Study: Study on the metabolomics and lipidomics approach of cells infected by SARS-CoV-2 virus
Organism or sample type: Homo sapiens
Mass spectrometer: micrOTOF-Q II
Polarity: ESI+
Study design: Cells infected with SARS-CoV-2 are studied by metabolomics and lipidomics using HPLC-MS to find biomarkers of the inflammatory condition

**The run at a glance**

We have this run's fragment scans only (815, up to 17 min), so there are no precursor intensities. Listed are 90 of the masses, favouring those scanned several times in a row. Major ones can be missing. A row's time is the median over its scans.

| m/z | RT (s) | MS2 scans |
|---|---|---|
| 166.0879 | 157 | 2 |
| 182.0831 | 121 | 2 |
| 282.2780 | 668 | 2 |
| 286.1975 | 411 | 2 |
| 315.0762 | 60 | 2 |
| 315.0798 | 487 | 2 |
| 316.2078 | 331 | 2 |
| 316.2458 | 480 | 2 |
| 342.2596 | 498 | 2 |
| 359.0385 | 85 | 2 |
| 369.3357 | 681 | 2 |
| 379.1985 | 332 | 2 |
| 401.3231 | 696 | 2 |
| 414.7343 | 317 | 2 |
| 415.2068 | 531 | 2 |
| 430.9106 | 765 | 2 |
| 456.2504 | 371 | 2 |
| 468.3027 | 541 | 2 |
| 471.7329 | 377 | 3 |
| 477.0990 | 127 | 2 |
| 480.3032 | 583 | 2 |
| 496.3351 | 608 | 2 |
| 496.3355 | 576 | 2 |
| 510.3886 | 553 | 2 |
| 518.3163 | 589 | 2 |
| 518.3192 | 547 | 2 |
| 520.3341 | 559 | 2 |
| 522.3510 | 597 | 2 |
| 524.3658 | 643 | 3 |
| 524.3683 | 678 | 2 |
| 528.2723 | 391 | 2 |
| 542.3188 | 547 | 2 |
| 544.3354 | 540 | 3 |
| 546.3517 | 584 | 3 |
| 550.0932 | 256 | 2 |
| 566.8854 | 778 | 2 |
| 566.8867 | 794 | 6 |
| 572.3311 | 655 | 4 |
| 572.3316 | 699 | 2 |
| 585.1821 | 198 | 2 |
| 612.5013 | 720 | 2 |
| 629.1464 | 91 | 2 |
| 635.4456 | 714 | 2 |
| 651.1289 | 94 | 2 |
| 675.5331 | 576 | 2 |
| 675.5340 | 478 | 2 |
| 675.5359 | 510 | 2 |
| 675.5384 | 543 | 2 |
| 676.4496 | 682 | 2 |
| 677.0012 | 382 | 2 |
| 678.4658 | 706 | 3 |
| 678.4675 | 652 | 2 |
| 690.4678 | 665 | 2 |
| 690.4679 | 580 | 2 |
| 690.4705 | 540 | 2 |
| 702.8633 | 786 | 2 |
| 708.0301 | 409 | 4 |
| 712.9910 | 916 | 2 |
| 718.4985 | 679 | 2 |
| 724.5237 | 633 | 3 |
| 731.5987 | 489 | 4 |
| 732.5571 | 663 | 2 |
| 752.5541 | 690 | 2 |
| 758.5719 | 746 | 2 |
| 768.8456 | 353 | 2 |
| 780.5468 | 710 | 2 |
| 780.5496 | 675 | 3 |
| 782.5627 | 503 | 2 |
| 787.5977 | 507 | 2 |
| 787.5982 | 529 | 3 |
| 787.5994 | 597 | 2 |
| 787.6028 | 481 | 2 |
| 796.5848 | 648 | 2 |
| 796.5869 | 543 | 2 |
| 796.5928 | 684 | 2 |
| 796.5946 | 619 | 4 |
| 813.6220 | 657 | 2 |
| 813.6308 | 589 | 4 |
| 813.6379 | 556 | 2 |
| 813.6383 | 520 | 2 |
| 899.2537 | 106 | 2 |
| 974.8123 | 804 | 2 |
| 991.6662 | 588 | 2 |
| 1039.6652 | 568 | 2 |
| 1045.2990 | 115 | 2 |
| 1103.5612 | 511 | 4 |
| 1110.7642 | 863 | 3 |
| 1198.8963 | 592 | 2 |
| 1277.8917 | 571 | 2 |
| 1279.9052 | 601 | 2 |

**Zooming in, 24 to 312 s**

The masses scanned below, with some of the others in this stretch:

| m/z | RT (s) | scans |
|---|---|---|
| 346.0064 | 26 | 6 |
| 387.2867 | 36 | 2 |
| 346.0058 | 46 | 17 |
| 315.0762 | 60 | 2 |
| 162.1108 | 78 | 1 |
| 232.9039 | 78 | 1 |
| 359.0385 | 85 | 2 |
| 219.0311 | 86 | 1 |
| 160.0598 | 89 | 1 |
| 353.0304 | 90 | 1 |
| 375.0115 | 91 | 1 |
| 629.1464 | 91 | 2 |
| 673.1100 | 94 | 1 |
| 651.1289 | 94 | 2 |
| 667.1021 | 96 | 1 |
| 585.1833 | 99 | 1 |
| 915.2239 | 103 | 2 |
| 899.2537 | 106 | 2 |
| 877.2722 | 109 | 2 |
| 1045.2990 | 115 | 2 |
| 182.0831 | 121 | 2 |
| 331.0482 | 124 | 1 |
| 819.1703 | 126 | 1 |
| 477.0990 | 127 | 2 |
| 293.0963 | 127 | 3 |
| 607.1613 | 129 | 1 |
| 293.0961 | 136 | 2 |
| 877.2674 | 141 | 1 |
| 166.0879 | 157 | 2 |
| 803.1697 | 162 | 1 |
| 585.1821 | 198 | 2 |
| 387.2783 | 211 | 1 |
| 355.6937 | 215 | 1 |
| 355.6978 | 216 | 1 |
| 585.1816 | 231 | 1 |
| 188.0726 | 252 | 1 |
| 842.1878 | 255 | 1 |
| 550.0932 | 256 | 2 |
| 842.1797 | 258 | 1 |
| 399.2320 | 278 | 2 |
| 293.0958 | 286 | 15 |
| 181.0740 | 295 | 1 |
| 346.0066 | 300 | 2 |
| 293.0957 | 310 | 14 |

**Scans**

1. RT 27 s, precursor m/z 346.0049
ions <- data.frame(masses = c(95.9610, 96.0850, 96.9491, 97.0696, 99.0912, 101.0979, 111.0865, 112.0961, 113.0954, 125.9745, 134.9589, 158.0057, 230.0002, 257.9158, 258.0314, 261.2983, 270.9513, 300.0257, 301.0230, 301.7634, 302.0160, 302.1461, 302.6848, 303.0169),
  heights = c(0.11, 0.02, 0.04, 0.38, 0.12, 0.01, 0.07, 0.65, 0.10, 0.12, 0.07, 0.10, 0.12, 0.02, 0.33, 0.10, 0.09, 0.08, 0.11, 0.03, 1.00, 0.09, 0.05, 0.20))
Mass differences fit CO2 to 302.0160. By mass alone: 99.0912 C5H11N2+. Formula: undetermined. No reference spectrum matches.

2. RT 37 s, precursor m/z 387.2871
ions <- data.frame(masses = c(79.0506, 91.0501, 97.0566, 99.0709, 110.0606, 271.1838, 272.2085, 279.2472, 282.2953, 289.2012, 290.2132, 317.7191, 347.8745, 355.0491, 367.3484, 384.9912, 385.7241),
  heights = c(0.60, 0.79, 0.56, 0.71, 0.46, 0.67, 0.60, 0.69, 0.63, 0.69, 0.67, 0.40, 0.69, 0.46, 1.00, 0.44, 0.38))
Ion formula probably C25H39O3+. A better scan would help confirm this. Much of the strong signal is not assigned to this ion.

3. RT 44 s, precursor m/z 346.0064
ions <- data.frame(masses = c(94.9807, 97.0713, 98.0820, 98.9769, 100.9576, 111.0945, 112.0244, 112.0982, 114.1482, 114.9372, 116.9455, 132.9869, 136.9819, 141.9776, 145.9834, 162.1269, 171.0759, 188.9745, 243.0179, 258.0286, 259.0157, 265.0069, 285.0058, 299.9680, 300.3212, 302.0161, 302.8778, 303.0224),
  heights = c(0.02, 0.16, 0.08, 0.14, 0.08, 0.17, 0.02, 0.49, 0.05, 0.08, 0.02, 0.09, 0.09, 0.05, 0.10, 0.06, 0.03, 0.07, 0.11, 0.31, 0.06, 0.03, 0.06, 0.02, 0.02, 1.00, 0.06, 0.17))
Mass differences fit CO2 to 302.0161. Formula: undetermined. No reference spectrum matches.

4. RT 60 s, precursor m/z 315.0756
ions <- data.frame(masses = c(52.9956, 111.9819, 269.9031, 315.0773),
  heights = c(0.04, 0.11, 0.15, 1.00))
Ion formula probably C10H16N2NaO8+. Another ion of the same compound would help confirm this.

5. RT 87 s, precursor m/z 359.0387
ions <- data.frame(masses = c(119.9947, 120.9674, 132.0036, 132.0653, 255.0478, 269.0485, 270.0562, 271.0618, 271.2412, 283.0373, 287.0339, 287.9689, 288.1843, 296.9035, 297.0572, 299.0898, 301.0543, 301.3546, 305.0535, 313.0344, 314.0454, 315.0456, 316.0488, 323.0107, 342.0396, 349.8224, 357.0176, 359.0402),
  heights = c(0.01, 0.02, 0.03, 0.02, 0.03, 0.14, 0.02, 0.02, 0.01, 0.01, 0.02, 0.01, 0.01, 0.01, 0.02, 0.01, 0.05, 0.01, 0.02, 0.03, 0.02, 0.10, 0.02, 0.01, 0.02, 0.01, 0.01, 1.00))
Mass differences fit CH2O2 to 313.0344. By mass alone: 132.0653 C5H10NO3+. Formula: undetermined. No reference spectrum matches.

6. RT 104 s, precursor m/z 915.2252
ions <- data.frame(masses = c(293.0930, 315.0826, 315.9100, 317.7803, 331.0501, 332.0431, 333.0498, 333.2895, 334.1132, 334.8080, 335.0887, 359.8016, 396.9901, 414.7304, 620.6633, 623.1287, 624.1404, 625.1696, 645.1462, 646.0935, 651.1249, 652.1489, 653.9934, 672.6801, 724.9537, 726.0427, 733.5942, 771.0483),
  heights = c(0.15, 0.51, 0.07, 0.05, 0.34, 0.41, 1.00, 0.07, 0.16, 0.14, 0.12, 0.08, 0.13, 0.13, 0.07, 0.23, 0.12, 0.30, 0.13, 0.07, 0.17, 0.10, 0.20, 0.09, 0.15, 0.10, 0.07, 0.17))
Ion formula probably C44H44NaO20+. (p = 0.57).
Peak assignments: 651.1249 C30H28NaO15+; 652.1489 C34H29NaO12+•

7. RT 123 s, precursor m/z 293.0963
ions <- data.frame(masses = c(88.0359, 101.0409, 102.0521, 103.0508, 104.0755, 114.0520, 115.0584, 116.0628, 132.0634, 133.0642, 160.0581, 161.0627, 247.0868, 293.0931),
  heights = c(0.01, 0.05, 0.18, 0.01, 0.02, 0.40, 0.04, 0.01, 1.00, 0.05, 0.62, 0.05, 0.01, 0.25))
Ion formula probably C10H17N2O8+. A better scan would help confirm this.

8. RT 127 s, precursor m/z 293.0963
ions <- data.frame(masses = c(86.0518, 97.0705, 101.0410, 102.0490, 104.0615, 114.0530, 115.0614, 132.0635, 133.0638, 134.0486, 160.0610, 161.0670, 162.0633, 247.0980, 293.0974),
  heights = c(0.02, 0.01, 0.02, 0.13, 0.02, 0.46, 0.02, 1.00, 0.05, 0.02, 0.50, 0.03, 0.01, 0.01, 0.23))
Ion formula probably C10H17N2O8+. A better scan would help confirm this.

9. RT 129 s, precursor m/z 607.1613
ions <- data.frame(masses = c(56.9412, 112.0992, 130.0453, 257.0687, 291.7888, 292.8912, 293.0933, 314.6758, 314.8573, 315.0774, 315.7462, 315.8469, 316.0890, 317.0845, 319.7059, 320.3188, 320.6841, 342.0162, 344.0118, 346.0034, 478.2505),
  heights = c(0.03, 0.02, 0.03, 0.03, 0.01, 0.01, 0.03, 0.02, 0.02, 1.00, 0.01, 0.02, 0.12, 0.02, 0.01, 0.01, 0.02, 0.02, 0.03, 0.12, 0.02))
Ion formula probably C28H31O15+. (p = 0.68)

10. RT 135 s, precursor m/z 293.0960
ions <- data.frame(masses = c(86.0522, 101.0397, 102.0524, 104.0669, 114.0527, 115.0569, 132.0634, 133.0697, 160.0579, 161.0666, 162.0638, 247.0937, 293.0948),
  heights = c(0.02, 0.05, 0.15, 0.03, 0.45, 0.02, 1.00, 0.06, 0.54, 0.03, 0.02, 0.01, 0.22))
Ion formula C10H17N2O8+; adduct and structure open. A better scan would help confirm this.

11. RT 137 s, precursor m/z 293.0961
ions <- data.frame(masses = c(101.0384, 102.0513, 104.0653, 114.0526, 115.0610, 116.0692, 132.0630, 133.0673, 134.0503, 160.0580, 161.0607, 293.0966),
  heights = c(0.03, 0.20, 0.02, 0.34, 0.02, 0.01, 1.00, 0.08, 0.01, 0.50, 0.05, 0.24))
Ion formula probably C10H17N2O8+. A better scan would help confirm this.

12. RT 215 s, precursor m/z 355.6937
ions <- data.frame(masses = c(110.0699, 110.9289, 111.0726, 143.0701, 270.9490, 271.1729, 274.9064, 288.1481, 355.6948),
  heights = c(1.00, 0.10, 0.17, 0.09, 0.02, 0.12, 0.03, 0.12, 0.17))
By mass alone: 143.0701 C7H11O3+, 110.0699 C5H8N3+. Often a marker: 110.0699 (histidine immonium); isomers are possible. Formula: undetermined. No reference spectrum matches.

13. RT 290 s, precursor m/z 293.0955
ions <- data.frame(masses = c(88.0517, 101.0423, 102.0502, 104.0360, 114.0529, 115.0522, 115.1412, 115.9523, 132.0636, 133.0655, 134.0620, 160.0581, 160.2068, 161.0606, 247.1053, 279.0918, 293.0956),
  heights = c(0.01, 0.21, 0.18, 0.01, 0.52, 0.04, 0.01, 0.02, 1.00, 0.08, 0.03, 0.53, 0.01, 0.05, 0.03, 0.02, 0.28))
Ion formula C10H17N2O8+; adduct and structure open. A better scan would help confirm this.

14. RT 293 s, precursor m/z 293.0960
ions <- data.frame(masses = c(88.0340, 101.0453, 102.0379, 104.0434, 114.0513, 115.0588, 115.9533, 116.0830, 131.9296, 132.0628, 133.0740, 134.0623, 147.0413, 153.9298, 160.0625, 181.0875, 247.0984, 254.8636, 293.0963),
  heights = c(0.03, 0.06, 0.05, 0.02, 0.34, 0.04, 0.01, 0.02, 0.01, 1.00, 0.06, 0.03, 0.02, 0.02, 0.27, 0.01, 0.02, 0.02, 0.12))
Ion formula C10H17N2O8+; adduct and structure open. A better scan would help confirm this.

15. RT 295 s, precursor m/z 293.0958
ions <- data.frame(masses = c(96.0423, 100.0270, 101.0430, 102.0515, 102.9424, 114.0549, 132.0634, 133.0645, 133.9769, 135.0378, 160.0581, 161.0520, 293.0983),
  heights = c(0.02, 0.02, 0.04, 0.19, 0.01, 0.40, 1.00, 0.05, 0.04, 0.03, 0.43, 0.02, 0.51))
Ion formula probably C10H17N2O8+. A better scan would help confirm this.

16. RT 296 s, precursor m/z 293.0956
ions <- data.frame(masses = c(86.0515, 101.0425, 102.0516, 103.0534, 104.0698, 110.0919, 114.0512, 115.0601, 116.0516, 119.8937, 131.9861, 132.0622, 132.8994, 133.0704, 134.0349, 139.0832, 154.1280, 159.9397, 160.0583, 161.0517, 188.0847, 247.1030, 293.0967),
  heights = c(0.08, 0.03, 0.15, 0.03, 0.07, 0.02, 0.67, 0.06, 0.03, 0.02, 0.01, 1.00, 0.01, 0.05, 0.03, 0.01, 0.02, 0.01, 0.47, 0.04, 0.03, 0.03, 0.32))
Ion formula probably C10H17N2O8+. A better scan would help confirm this.

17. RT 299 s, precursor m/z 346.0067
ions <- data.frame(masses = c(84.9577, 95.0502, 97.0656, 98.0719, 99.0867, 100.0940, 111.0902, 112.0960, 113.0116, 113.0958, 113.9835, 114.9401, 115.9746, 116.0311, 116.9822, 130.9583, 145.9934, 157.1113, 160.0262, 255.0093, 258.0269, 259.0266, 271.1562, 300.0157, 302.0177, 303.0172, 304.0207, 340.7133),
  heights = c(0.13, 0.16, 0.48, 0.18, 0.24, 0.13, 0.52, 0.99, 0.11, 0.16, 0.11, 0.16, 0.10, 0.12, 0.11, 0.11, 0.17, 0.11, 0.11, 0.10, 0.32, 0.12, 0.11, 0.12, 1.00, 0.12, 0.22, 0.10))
Mass differences fit CO2 to 302.0177. By mass alone: 113.0958 C7H13O+. Formula: undetermined. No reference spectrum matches.

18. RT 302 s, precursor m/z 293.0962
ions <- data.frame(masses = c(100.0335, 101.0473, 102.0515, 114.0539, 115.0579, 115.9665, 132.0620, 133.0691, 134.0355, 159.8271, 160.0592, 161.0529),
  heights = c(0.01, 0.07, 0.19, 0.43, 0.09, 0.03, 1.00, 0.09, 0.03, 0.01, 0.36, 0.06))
Ion formula probably C10H17N2O8+. A better scan would help confirm this.

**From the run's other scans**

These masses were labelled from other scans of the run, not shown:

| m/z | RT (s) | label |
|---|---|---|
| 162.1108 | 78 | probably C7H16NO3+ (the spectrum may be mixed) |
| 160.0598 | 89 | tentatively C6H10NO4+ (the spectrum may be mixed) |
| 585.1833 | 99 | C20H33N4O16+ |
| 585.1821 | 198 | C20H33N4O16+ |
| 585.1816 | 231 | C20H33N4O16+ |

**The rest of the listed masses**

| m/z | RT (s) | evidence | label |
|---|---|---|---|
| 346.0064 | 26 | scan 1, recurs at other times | unlabelled (perhaps background, or a peak's tail) |
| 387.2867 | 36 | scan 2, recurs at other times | tentatively C25H39O3+ (the spectrum may be mixed) (perhaps background, or a peak's tail) |
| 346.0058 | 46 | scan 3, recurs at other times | unlabelled (perhaps background, or a peak's tail) |
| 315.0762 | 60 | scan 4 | tentatively C10H16N2NaO8+ |
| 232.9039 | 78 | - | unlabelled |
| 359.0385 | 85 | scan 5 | unlabelled |
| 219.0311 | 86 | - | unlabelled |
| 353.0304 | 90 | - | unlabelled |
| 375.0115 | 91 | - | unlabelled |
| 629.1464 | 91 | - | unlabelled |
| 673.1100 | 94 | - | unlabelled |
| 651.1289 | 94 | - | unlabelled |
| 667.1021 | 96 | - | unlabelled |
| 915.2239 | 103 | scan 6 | tentatively C44H44NaO20+ |
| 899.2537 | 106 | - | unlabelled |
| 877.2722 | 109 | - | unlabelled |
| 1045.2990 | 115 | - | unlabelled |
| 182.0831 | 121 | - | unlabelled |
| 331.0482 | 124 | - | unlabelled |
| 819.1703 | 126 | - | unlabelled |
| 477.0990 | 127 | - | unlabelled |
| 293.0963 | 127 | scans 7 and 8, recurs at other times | tentatively C10H17N2O8+ (perhaps background, or a peak's tail) |
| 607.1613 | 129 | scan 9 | tentatively C28H31O15+ |
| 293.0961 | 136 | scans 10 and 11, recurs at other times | probably C10H17N2O8+ (perhaps background, or a peak's tail) |
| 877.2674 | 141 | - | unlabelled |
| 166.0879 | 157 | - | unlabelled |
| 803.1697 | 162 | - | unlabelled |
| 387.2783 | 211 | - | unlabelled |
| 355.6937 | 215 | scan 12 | unlabelled |
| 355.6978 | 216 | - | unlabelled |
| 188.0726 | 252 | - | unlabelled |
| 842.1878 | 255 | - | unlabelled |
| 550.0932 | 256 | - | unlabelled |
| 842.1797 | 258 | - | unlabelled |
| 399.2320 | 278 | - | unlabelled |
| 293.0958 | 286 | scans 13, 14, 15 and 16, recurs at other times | probably C10H17N2O8+ (perhaps background, or a peak's tail) |
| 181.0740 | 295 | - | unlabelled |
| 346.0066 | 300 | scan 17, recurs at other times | unlabelled (perhaps background, or a peak's tail) |
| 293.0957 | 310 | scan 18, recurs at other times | tentatively C10H17N2O8+ (perhaps background, or a peak's tail) |